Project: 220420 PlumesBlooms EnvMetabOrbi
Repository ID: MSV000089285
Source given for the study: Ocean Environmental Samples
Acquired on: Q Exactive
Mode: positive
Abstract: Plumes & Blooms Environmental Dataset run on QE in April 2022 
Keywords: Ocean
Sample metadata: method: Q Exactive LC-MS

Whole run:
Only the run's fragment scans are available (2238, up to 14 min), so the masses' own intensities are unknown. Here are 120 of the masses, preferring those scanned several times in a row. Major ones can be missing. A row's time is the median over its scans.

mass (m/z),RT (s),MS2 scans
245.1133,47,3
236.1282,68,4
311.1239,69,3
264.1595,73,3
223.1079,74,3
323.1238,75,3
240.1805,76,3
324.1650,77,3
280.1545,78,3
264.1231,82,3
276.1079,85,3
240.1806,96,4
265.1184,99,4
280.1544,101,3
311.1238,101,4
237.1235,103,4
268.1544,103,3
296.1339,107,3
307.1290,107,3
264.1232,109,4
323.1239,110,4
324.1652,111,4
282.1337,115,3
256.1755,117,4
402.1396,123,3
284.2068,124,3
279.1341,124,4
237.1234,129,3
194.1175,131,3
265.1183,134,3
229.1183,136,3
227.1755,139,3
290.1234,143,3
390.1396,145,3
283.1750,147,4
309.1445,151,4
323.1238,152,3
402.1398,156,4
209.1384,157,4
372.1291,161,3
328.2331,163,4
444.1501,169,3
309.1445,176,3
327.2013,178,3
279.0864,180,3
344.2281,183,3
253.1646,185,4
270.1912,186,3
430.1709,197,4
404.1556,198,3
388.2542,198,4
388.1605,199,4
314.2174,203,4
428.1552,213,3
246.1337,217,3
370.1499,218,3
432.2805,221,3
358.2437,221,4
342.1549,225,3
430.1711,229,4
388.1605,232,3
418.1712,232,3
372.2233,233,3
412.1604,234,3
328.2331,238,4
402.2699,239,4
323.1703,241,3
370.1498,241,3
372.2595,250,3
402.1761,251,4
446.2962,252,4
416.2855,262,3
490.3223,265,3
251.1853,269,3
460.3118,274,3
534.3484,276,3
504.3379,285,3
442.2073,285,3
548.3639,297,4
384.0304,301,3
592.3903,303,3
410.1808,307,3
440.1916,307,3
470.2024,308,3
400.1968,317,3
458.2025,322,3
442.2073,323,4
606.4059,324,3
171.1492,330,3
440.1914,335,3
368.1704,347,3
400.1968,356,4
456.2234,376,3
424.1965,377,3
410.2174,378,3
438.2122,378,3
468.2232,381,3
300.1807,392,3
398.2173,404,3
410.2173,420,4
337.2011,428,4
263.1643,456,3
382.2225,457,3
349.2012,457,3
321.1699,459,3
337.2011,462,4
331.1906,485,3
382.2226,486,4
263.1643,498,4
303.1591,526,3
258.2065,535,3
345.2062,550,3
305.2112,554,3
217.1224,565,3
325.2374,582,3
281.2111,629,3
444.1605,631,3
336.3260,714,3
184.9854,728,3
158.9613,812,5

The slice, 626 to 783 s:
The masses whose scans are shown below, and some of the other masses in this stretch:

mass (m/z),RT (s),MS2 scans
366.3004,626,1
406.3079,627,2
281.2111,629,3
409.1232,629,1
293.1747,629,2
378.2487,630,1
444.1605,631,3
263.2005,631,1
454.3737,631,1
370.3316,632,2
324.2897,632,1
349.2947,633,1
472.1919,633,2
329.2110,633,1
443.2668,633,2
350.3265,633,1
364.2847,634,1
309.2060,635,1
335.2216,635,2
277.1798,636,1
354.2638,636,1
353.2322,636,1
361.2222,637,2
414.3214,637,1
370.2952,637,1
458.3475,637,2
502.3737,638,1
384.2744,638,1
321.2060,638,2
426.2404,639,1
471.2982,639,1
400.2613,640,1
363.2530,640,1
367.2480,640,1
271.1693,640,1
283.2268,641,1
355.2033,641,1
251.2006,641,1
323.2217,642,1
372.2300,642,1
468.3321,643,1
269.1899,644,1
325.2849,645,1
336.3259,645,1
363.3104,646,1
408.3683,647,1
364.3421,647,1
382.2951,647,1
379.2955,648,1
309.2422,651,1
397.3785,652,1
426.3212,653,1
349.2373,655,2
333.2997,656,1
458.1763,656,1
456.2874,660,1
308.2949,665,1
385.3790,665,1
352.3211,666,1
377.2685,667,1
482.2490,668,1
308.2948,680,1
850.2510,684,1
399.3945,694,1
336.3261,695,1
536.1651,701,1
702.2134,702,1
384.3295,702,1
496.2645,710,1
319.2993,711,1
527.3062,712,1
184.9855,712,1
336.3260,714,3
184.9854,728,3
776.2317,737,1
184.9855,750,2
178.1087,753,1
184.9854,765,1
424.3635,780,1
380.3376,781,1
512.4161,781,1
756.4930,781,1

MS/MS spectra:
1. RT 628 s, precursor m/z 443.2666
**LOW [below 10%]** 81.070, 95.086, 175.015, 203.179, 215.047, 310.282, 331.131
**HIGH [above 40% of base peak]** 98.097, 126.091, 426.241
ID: Candidate ion formulas, none certain: C27H36N2NaO2+ 0.14; C23H40ClN2O4+ 0.09. Mass differences fit NH3 to 426.241. Fragments with one fitting formula: 126.091 C7H12NO+, 98.097 C6H12N+, 81.070 C6H9+.

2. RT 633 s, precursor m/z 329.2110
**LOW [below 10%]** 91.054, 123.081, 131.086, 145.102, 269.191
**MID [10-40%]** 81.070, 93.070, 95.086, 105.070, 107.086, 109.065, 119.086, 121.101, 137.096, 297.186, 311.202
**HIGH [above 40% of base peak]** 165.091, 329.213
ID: Composition C21H29O3+; not identified further. Confidence 1.00.
Fragment ions:
- 329.213 = precursor
- 297.186 = C20H25O2+ (loss of CH4O)
- 269.191 = C19H25O+ (loss of C2H4O2)
- 165.091 = C10H13O2+
- 145.102 = C11H13+
- 137.096 = C9H13O+
- 131.086 = C10H11+
- 123.081 = C8H11O+
- 121.101 = C9H13+
- 119.086 = C9H11+
- 109.065 = C7H9O+
- 107.086 = C8H11+
- 105.070 = C8H9+
- 95.086 = C7H11+
- 93.070 = C7H9+
- 91.054 = C7H7+
- 81.070 = C6H9+

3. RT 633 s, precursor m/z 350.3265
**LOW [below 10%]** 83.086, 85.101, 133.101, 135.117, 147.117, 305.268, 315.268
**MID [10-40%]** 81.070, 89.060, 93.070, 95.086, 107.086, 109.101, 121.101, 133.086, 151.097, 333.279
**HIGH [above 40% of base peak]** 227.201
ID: Ion C19H44NO4+, likely [M+NH4]+ of C19H40O4; structure open. Confidence 0.78.
Fragment ions:
- 305.268 = C17H37O4+ (loss of C2H7N)
- 151.097 = C6H15O4+
- 147.117 = C11H15+
- 135.117 = C10H15+
- 133.101 = C10H13+
- 121.101 = C9H13+
- 109.101 = C8H13+
- 107.086 = C8H11+
- 95.086 = C7H11+
- 93.070 = C7H9+
- 85.101 = C6H13+
- 83.086 = C6H11+
- 81.070 = C6H9+

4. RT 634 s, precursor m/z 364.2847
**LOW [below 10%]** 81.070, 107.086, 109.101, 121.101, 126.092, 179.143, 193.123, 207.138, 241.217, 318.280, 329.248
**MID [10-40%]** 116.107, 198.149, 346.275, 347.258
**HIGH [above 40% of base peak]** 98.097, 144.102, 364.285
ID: Composition C22H38NO3+; not identified further. Confidence 0.97.
Fragment ions:
- 364.285 = precursor
- 347.258 = C22H35O3+ (loss of NH3)
- 346.275 = C22H36NO2+ (loss of H2O)
- 207.138 = C13H19O2+
- 198.149 = C11H20NO2+
- 179.143 = C12H19O+
- 144.102 = C7H14NO2+
- 126.092 = C7H12NO+
- 116.107 = C6H14NO+
- 98.097 = C6H12N+
- 81.070 = C6H9+

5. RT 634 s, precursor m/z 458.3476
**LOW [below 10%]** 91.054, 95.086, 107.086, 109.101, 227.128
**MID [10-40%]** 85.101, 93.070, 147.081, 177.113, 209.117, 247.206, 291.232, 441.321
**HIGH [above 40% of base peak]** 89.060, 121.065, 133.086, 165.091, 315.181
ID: Ion C25H48NO6+, likely [M+NH4]+ of C25H44O6; structure open. Confidence 0.99. Class: Benzene and substituted derivatives.
Candidates for C25H44O6 [M+NH4]+, with the chance of each:
- CCCCCCC(C)(C)c1ccc(OCCOCCOCCOCCOCCO)cc1, p=0.28
- CCCCCCCCCc1ccc(OCCOCCOCCOCCOCCO)cc1, p=0.14
- none of these, p=0.58
Fragment ions:
- 441.321 = C25H45O6+ (loss of NH3)
- 315.181 = C16H27O6+
- 247.206 = C17H27O+
- 227.128 = C12H19O4+
- 209.117 = C12H17O3+
- 165.091 = C10H13O2+
- 147.081 = C10H11O+
- 121.065 = C8H9O+
- 109.101 = C8H13+
- 107.086 = C8H11+
- 95.086 = C7H11+
- 93.070 = C7H9+
- 91.054 = C7H7+
- 85.101 = C6H13+

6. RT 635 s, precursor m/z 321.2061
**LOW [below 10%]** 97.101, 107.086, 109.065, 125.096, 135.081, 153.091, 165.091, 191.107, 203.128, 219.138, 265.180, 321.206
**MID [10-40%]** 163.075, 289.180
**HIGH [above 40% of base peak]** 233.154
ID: Composition C19H29O4+; not identified further. Confidence 0.99.
Fragment ions:
- 321.206 = precursor
- 289.180 = C18H25O3+ (loss of CH4O)
- 233.154 = C15H21O2+ (loss of C4H8O2)
- 203.128 = C10H19O4+
- 191.107 = C12H15O2+
- 165.091 = C10H13O2+
- 163.075 = C10H11O2+
- 135.081 = C9H11O+
- 125.096 = C8H13O+
- 107.086 = C8H11+

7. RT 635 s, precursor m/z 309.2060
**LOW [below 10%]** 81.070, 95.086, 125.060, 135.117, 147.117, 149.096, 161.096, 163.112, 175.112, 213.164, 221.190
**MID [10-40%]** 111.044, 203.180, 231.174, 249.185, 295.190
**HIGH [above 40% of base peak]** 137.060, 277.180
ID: Ion C18H29O4+, likely [M+H]+ of C18H28O4; structure open. Confidence 0.80.
Fragment ions:
- 295.190 = C17H27O4+ (loss of CH2)
- 277.180 = C17H25O3+ (loss of CH4O)
- 249.185 = C16H25O2+ (loss of C2H4O2)
- 231.174 = C16H23O+ (loss of C2H6O3)
- 213.164 = C16H21+
- 203.180 = C15H23+
- 175.112 = C12H15O+
- 161.096 = C11H13O+
- 149.096 = C10H13O+
- 147.117 = C11H15+
- 137.060 = C8H9O2+
- 135.117 = C10H15+
- 111.044 = C6H7O2+
- 81.070 = C6H9+

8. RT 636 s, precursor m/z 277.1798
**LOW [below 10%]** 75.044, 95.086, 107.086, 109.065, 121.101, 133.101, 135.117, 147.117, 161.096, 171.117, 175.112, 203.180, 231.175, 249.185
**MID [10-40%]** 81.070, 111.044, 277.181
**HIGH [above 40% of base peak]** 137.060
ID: Composition C17H25O3+; not identified further. Confidence 1.00.
Fragment ions:
- 277.181 = precursor
- 249.185 = C16H25O2+ (loss of CO)
- 231.175 = C16H23O+ (loss of CH2O2)
- 203.180 = C15H23+ (loss of C2H2O3)
- 175.112 = C12H15O+
- 161.096 = C11H13O+
- 147.117 = C11H15+
- 137.060 = C8H9O2+
- 111.044 = C6H7O2+
- 109.065 = C7H9O+
- 81.070 = C6H9+
- 75.044 = C3H7O2+

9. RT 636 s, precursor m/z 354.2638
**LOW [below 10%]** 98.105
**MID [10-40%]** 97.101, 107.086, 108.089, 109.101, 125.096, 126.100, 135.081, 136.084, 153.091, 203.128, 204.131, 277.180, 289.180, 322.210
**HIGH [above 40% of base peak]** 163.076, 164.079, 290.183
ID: Ion C20H36NO4+, likely [M+NH4]+ of C20H32O4; structure open. Much of the strong signal is not assigned to this ion.

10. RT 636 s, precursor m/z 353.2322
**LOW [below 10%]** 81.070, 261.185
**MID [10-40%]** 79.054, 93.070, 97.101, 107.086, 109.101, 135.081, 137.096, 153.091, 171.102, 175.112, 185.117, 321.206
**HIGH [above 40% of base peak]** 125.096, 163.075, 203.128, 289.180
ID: Composition C20H33O5+; not identified further. Confidence 1.00. Class: Fatty Acyls.
Fragment ions:
- 321.206 = C19H29O4+ (loss of CH4O)
- 289.180 = C18H25O3+
- 261.185 = C17H25O2+ (loss of C3H8O3)
- 203.128 = C10H19O4+
- 185.117 = C10H17O3+
- 175.112 = C12H15O+
- 171.102 = C9H15O3+
- 163.075 = C10H11O2+
- 153.091 = C9H13O2+
- 137.096 = C9H13O+
- 135.081 = C9H11O+
- 125.096 = C8H13O+
- 109.101 = C8H13+
- 107.086 = C8H11+
- 97.101 = C7H13+
- 93.070 = C7H9+
- 81.070 = C6H9+
- 79.054 = C6H7+

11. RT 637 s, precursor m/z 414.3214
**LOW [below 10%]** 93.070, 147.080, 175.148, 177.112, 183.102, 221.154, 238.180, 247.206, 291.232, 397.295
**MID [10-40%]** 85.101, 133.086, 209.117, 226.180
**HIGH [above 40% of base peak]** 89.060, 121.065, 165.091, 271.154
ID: Ion C23H44NO5+, likely [M+NH4]+ of C23H40O5; structure open. Confidence 0.99.
Fragment ions:
- 397.295 = C23H41O5+ (loss of NH3)
- 271.154 = C14H23O5+
- 238.180 = C14H24NO2+
- 226.180 = C13H24NO2+
- 221.154 = C14H21O2+
- 209.117 = C12H17O3+
- 175.148 = C13H19+
- 165.091 = C10H13O2+
- 147.080 = C10H11O+
- 121.065 = C8H9O+
- 93.070 = C7H9+
- 85.101 = C6H13+

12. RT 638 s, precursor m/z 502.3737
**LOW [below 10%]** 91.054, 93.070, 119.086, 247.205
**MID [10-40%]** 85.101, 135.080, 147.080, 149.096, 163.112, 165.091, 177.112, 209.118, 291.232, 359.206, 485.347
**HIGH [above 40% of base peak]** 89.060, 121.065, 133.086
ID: Composition C27H52NO7+; not identified further. Confidence 1.00. Class: Benzene and substituted derivatives.
Fragment ions:
- 485.347 = C27H49O7+ (loss of NH3)
- 359.206 = C18H31O7+
- 247.205 = C17H27O+
- 209.118 = C12H17O3+
- 165.091 = C10H13O2+
- 163.112 = C11H15O+
- 149.096 = C10H13O+
- 147.080 = C10H11O+
- 135.080 = C9H11O+
- 121.065 = C8H9O+
- 119.086 = C9H11+
- 93.070 = C7H9+
- 91.054 = C7H7+
- 85.101 = C6H13+

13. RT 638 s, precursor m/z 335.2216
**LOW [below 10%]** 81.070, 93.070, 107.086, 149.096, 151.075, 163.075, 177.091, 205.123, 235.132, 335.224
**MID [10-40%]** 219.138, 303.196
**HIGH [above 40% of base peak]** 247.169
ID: Composition C20H31O4+; not identified further. Confidence 1.00.
Fragment ions:
- 335.224 = precursor
- 303.196 = C19H27O3+ (loss of CH4O)
- 247.169 = C16H23O2+ (loss of C4H8O2)
- 219.138 = C14H19O2+
- 149.096 = C10H13O+

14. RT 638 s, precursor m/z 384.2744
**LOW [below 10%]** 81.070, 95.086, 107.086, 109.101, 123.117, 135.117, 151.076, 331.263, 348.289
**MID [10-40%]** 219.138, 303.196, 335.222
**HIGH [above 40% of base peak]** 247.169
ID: Composition C21H38NO5+; not identified further. This ion alone may not settle the call. Much of the strong signal is not assigned to this ion.

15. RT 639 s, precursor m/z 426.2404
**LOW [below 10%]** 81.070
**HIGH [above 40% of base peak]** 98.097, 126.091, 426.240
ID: Candidate ion formulas, none certain: C22H37NO5P+ 0.86. Top candidate: [M+H]+ of C22H36NO5P. Assuming C22H37NO5P+: peaks explained: 126.091 C7H12NO+, 98.097 C6H12N+, 81.070 C6H9+.

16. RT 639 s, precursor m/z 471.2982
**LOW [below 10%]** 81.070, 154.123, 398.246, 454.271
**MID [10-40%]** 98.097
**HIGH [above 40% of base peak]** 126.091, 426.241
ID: Ion C23H40FN4O5+; neutral C23H39FN4O5, RDBE 6; structure open.
Fragment ions:
- 426.241 = C21H33FN3O5+ (loss of C2H7N)
- 126.091 = C7H12NO+
- 98.097 = C6H12N+
- 81.070 = C6H9+

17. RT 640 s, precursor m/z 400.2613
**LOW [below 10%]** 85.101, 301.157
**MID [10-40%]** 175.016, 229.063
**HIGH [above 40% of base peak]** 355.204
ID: Candidate ion formulas, none certain: C21H39NO4P+ 0.87. Top candidate: [M+H]+ of C21H38NO4P. Assuming C21H39NO4P+: assigned product ions: 355.204 C19H32O4P+, 229.063 C10H14O4P+, 175.016 C6H8O4P+. Mass differences fit C2H7N to 355.204.

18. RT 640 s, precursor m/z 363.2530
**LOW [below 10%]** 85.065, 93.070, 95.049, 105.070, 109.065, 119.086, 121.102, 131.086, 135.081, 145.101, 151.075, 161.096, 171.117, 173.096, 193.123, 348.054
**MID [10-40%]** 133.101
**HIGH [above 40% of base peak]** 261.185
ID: Composition C22H35O4+; not identified further. Confidence 1.00.
Fragment ions:
- 261.185 = C17H25O2+
- 193.123 = C12H17O2+
- 173.096 = C12H13O+
- 161.096 = C11H13O+
- 151.075 = C9H11O2+
- 135.081 = C9H11O+
- 133.101 = C10H13+
- 131.086 = C10H11+
- 121.102 = C9H13+
- 119.086 = C9H11+
- 109.065 = C7H9O+
- 95.049 = C6H7O+
- 85.065 = C5H9O+

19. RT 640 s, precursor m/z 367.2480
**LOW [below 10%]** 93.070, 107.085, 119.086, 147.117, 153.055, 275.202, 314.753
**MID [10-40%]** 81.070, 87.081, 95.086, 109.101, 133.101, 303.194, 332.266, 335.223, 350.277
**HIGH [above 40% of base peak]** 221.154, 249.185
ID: Ion C21H35O5+, likely [M+H]+ of C21H34O5; structure open. Confidence 0.91.
Candidates for C21H34O5 [M+H]+, with the chance of each:
- CC12CCC(O)CC1CCC1C2C(O)CC2(C)C1CCC2(O)C(=O)CO, p=0.10
- none of these, p=0.90
Fragment ions:
- 335.223 = C20H31O4+ (loss of CH4O)
- 275.202 = C18H27O2+ (loss of C3H8O3)
- 249.185 = C16H25O2+
- 221.154 = C14H21O2+
- 153.055 = C8H9O3+
- 147.117 = C11H15+
- 133.101 = C10H13+
- 119.086 = C9H11+
- 109.101 = C8H13+
- 107.085 = C8H11+
- 95.086 = C7H11+
- 93.070 = C7H9+
- 87.081 = C5H11O+
- 81.070 = C6H9+

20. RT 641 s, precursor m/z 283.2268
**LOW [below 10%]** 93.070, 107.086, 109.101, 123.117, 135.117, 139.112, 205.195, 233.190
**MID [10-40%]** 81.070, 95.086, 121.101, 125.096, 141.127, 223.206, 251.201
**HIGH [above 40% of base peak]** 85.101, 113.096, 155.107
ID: Composition C17H31O3+; not identified further. Confidence 1.00.
Fragment ions:
- 251.201 = C16H27O2+ (loss of CH4O)
- 233.190 = C16H25O+
- 223.206 = C15H27O+ (loss of C2H4O2)
- 205.195 = C15H25+ (loss of C2H6O3)
- 155.107 = C9H15O2+
- 141.127 = C9H17O+
- 139.112 = C9H15O+
- 135.117 = C10H15+
- 125.096 = C8H13O+
- 123.117 = C9H15+
- 121.101 = C9H13+
- 113.096 = C7H13O+
- 109.101 = C8H13+
- 107.086 = C8H11+
- 95.086 = C7H11+
- 93.070 = C7H9+
- 85.101 = C6H13+
- 81.070 = C6H9+

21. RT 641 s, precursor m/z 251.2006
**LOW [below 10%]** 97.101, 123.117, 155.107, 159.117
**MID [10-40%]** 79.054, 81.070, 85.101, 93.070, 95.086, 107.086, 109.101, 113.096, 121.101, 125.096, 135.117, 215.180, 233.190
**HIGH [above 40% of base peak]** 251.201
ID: Composition C16H27O2+; not identified further. Confidence 1.00.
Fragment ions:
- 251.201 = precursor
- 233.190 = C16H25O+ (loss of H2O)
- 215.180 = C16H23+ (loss of 2 H2O)
- 155.107 = C9H15O2+ (loss of C7H12)
- 135.117 = C10H15+
- 125.096 = C8H13O+
- 123.117 = C9H15+
- 121.101 = C9H13+
- 113.096 = C7H13O+
- 109.101 = C8H13+
- 107.086 = C8H11+
- 97.101 = C7H13+
- 95.086 = C7H11+
- 93.070 = C7H9+
- 85.101 = C6H13+
- 81.070 = C6H9+
- 79.054 = C6H7+

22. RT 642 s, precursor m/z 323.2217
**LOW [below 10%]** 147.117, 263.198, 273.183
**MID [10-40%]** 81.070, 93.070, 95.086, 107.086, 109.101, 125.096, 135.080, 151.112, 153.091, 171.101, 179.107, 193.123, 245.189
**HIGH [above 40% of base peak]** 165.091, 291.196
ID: Mass differences fit CH4O to 291.196. Fragments with one fitting formula: 165.091 C10H13O2+, 153.091 C9H13O2+, 151.112 C10H15O+, 147.117 C11H15+, 135.080 C9H11O+, 125.096 C8H13O+, 109.101 C8H13+, 107.086 C8H11+, 95.086 C7H11+, 93.070 C7H9+, 81.070 C6H9+.

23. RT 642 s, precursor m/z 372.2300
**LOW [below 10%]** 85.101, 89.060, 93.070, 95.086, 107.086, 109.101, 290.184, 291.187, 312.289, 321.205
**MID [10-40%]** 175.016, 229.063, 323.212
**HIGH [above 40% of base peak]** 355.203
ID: Best ion formula, uncertain: C19H35NO4P+. This ion alone may not settle the call. Confidence 0.89.
Fragment ions:
- 355.203 = C19H32O4P+ (loss of NH3)
- 229.063 = C10H14O4P+
- 175.016 = C6H8O4P+
- 95.086 = C7H11+
- 85.101 = C6H13+

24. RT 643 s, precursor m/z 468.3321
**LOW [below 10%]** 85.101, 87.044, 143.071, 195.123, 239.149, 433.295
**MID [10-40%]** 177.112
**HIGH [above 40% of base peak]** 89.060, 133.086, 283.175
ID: Best ion formula, uncertain: C26H46NO6+. Confidence 0.67.
Fragment ions:
- 433.295 = C26H41O5+ (loss of H2O + NH3)
- 239.149 = C10H23O6+
- 195.123 = C8H19O5+
- 143.071 = C7H11O3+

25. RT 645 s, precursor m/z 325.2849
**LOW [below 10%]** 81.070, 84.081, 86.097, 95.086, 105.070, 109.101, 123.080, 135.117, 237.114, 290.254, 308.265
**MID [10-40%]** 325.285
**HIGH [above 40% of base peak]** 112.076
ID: Composition C19H37N2O2+; not identified further. Confidence 0.96.
Fragment ions:
- 325.285 = precursor
- 112.076 = C6H10NO+
- 95.086 = C7H11+
- 86.097 = C5H12N+
- 81.070 = C6H9+

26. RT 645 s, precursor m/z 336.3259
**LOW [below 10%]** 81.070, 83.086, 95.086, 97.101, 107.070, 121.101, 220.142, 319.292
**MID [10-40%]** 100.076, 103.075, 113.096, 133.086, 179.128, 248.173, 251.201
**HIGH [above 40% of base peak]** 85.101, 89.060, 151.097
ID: Best ion formula, uncertain: C22H42NO+. This spectrum alone may not be enough to confirm it. Much of the strong signal is not assigned to this ion.

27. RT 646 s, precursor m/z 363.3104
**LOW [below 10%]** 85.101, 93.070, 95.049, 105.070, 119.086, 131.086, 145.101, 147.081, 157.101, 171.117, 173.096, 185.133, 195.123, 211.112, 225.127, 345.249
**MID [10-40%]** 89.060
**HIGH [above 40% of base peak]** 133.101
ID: Likely 3,6,9,12-Tetraoxatetracosan-1-ol, CCCCCCCCCCCCOCCOCCOCCOCCO or a close isomer (C20H42O5, [M+H]+). Confidence 0.74. Class: Organooxygen compounds.
Candidates for C20H42O5 [M+H]+, with the chance of each:
- 3,6,9,12-Tetraoxatetracosan-1-ol, CCCCCCCCCCCCOCCOCCOCCOCCO, p=0.22
- none of these, p=0.78
Fragment ions:
- 195.123 = C8H19O5+
- 145.101 = C11H13+
- 133.101 = C10H13+
- 131.086 = C10H11+
- 119.086 = C9H11+
- 95.049 = C6H7O+
- 85.101 = C6H13+

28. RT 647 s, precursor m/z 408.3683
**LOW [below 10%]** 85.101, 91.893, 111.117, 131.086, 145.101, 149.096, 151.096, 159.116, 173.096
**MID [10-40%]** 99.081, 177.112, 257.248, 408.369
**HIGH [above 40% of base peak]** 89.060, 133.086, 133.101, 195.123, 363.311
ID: Ion C22H50NO5+, likely [M+NH4]+ of C22H46O5; structure open. Confidence 0.77.
Candidates for C22H46O5 [M+NH4]+, with the chance of each:
- 2-[2-[2-(2-tetradecoxyethoxy)ethoxy]ethoxy]ethanol, CCCCCCCCCCCCCCOCCOCCOCCOCCO, p=0.52
- none of these, p=0.48
Fragment ions:
- 408.369 = precursor
- 363.311 = C20H43O5+ (loss of C2H7N)
- 195.123 = C8H19O5+
- 151.096 = C6H15O4+
- 149.096 = C10H13O+
- 145.101 = C11H13+
- 133.101 = C10H13+
- 131.086 = C10H11+
- 111.117 = C8H15+
- 99.081 = C6H11O+
- 85.101 = C6H13+

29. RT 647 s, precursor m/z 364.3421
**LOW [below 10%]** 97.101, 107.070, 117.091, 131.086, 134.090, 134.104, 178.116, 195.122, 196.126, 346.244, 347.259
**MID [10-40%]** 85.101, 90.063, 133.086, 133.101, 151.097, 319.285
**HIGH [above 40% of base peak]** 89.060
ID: Tentatively 2-[2-(2-tetradecoxyethoxy)ethoxy]ethanol, CCCCCCCCCCCCCCOCCOCCOCCO or a related isomer (C20H42O4, [M+NH4]+). Confidence 0.51. Class: Organooxygen compounds.
Fragment ions:
- 319.285 = C18H39O4+ (loss of C2H7N)
- 151.097 = C6H15O4+
- 133.101 = C10H13+
- 107.070 = C4H11O3+
- 97.101 = C7H13+
- 85.101 = C6H13+

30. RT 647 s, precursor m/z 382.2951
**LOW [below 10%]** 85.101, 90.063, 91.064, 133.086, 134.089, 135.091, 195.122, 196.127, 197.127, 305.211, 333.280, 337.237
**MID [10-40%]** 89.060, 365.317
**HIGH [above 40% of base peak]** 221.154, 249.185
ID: Ion C22H40NO4+, likely [M+NH4]+ of C22H36O4; structure open. Confidence 0.85.
Fragment ions:
- 337.237 = C20H33O4+ (loss of C2H7N)
- 305.211 = C19H29O3+
- 249.185 = C16H25O2+
- 221.154 = C14H21O2+

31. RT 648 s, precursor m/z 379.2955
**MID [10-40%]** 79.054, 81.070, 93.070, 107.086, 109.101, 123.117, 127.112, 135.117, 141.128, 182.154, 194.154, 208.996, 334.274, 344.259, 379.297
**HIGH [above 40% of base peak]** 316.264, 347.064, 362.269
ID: Best ion formula, uncertain: C22H39N2O3+. Confidence 0.81.
Fragment ions:
- 379.297 = precursor
- 362.269 = C22H36NO3+ (loss of NH3)
- 344.259 = C22H34NO2+ (loss of H2O + NH3)
- 334.274 = C21H36NO2+ (loss of CH3NO)
- 316.264 = C21H34NO+ (loss of CH5NO2)
- 194.154 = C12H20NO+
- 182.154 = C11H20NO+
- 141.128 = C9H17O+
- 135.117 = C10H15+
- 127.112 = C8H15O+
- 123.117 = C9H15+
- 109.101 = C8H13+
- 107.086 = C8H11+
- 93.070 = C7H9+
- 81.070 = C6H9+
- 79.054 = C6H7+

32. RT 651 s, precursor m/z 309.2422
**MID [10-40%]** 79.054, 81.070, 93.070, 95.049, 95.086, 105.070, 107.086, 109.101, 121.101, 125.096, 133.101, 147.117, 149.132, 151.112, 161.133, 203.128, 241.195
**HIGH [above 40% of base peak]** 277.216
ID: Likely the lipid FA 18:3;O methyl ester (C19H32O3, [M+H]+). Confidence 0.75.
Fragment ions:
- 277.216 = C18H29O2+ (loss of CH4O)
- 241.195 = C18H25+
- 161.133 = C12H17+
- 151.112 = C10H15O+
- 149.132 = C11H17+
- 147.117 = C11H15+
- 133.101 = C10H13+
- 125.096 = C8H13O+
- 121.101 = C9H13+
- 109.101 = C8H13+
- 107.086 = C8H11+
- 105.070 = C8H9+
- 95.086 = C7H11+
- 95.049 = C6H7O+
- 93.070 = C7H9+
- 81.070 = C6H9+
- 79.054 = C6H7+

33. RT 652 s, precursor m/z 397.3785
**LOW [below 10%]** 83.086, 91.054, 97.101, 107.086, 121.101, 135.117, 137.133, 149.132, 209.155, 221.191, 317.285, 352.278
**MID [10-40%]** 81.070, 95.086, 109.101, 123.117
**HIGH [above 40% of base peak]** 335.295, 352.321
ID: Candidate ion formulas, none certain: C24H49N2O2+ 0.22. Mass differences fit C2H7N to 352.321. Fragments with one fitting formula: 137.133 C10H17+, 123.117 C9H15+, 109.101 C8H13+, 97.101 C7H13+, 95.086 C7H11+, 83.086 C6H11+, 81.070 C6H9+.

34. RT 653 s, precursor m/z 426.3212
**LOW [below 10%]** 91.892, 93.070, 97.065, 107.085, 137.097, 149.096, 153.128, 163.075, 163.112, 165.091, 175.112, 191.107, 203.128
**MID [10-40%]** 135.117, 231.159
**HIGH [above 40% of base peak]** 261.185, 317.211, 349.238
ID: Best ion formula, uncertain: C24H44NO5+. Confidence 0.65.
Fragment ions:
- 349.238 = C21H33O4+
- 231.159 = C12H23O4+
- 175.112 = C12H15O+
- 163.075 = C10H11O2+
- 153.128 = C10H17O+
- 135.117 = C10H15+

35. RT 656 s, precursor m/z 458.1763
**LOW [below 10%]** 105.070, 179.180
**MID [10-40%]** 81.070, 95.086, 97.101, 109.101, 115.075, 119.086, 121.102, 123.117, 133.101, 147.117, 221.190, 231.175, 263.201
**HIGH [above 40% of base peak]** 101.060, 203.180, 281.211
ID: Candidate ion formulas, none certain: C21H33NO6PS+ 0.10. Fragments with one fitting formula: 147.117 C11H15+, 133.101 C10H13+, 123.117 C9H15+, 121.102 C9H13+, 119.086 C9H11+, 115.075 C6H11O2+, 109.101 C8H13+, 105.070 C8H9+, 101.060 C5H9O2+, 97.101 C7H13+, 95.086 C7H11+, 81.070 C6H9+.

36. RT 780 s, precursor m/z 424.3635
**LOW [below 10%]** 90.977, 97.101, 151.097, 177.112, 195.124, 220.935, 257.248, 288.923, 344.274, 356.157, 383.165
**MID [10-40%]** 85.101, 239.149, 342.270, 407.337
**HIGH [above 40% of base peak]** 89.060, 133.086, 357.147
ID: Tentatively Laureth-5, CCCCCCCCCCCCOCCOCCOCCOCCOCCO or a related isomer (C22H46O6, [M+NH4]+). Confidence 0.57. Class: Organooxygen compounds.
Fragment ions:
- 407.337 = C22H47O6+ (loss of NH3)
- 239.149 = C10H23O6+
- 151.097 = C6H15O4+
- 85.101 = C6H13+

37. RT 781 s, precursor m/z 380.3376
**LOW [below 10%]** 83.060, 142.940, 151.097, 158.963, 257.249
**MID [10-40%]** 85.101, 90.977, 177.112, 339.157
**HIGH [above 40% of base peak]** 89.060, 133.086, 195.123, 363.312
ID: Likely 3,6,9,12-Tetraoxatetracosan-1-ol, CCCCCCCCCCCCOCCOCCOCCOCCO or a close isomer (C20H42O5, [M+NH4]+). Confidence 0.88. Class: Organooxygen compounds.
Candidates for C20H42O5 [M+NH4]+, with the chance of each:
- 3,6,9,12-Tetraoxatetracosan-1-ol, CCCCCCCCCCCCOCCOCCOCCOCCO, p=0.40
- 2-[2-[2-[2-(3-methylundecoxy)ethoxy]ethoxy]ethoxy]ethanol, CCCCCCCCC(C)CCOCCOCCOCCOCCO, p=0.06
- none of these, p=0.54
Fragment ions:
- 363.312 = C20H43O5+ (loss of NH3)
- 195.123 = C8H19O5+
- 151.097 = C6H15O4+
- 85.101 = C6H13+

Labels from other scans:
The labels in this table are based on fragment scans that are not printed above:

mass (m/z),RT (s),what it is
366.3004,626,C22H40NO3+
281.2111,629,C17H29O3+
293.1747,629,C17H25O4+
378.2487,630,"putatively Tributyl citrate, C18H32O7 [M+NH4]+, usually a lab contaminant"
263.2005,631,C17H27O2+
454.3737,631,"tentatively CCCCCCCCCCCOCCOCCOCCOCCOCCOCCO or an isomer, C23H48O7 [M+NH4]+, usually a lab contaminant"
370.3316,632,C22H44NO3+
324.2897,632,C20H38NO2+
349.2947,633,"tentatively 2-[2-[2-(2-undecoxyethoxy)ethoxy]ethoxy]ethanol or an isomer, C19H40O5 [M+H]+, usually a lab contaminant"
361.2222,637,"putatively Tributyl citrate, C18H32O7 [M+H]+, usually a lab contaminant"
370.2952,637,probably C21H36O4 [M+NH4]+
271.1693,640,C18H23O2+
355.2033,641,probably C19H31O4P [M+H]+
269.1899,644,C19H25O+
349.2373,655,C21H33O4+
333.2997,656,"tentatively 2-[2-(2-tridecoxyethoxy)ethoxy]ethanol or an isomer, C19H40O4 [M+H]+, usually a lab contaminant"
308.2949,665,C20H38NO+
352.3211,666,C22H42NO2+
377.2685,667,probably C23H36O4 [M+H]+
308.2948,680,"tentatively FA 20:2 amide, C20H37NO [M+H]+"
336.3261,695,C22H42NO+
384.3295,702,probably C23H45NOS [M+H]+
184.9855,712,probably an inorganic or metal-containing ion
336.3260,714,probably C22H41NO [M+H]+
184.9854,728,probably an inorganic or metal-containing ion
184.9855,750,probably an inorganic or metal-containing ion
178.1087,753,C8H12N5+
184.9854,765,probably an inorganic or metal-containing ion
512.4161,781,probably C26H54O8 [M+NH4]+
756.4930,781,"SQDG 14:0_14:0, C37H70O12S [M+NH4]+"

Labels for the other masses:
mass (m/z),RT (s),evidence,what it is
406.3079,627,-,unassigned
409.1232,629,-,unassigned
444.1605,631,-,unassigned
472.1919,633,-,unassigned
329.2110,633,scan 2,C21H29O3+
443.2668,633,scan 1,unassigned
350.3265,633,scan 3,probably C19H40O4 [M+NH4]+
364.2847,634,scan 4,C22H38NO3+
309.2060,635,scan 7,probably C18H28O4 [M+H]+
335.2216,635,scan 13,C20H31O4+
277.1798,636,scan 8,C17H25O3+
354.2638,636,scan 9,probably C20H32O4 [M+NH4]+ (the spectrum may be mixed)
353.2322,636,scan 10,C20H33O5+
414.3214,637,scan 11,probably C23H40O5 [M+NH4]+
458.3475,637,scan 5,probably C25H44O6 [M+NH4]+
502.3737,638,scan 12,C27H52NO7+
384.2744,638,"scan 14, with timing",probably [M+NH4]+ of the molecule that gives 367.2480 (C21H34O5)
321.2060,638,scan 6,C19H29O4+
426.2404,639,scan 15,unassigned
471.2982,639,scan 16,C23H40FN4O5+
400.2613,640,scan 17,unassigned
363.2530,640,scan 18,C22H35O4+
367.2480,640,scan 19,probably C21H34O5 [M+H]+
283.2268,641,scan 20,C17H31O3+
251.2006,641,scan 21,C16H27O2+
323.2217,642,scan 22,unassigned
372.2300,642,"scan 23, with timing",probably [M+NH4]+ of the molecule that gives 355.2033 (C19H31O4P)
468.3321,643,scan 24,tentatively C26H46NO6+
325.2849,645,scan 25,C19H37N2O2+
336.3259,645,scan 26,tentatively C22H42NO+ (the spectrum may be mixed)
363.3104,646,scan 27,"likely 3,6,9,12-Tetraoxatetracosan-1-ol or an isomer, C20H42O5 [M+H]+, usually a lab contaminant"
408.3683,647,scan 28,probably C22H46O5 [M+NH4]+
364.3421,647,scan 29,"tentatively 2-[2-(2-tetradecoxyethoxy)ethoxy]ethanol or an isomer, C20H42O4 [M+NH4]+, usually a lab contaminant"
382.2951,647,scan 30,probably C22H36O4 [M+NH4]+
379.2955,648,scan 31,tentatively C22H39N2O3+
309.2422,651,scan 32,"likely FA 18:3;O methyl ester, C19H32O3 [M+H]+"
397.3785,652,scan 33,unassigned
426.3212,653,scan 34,tentatively C24H44NO5+
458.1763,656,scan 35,unassigned
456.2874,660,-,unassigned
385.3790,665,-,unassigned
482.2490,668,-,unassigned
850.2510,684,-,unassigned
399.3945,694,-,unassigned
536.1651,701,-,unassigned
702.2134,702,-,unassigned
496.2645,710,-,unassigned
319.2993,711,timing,probably [M+H-NH3]+ of the molecule that gives 336.3260 (C22H41NO)
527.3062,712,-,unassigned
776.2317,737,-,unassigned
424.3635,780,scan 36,"tentatively Laureth-5 or an isomer, C22H46O6 [M+NH4]+, usually a lab contaminant"
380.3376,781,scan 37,"likely 3,6,9,12-Tetraoxatetracosan-1-ol or an isomer, C20H42O5 [M+NH4]+, usually a lab contaminant"

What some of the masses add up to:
- At 640 s, 2 masses probably come from one molecule, C21H34O5: 367.2480 [M+H]+ and 384.2744 [M+NH4]+.
- At 641 s, 2 masses probably come from one molecule, C19H31O4P: 355.2033 [M+H]+ and 372.2300 [M+NH4]+.
- At 714 s, 2 masses probably come from one molecule, C22H41NO: 336.3260 [M+H]+ and 319.2993 [M+H-NH3]+.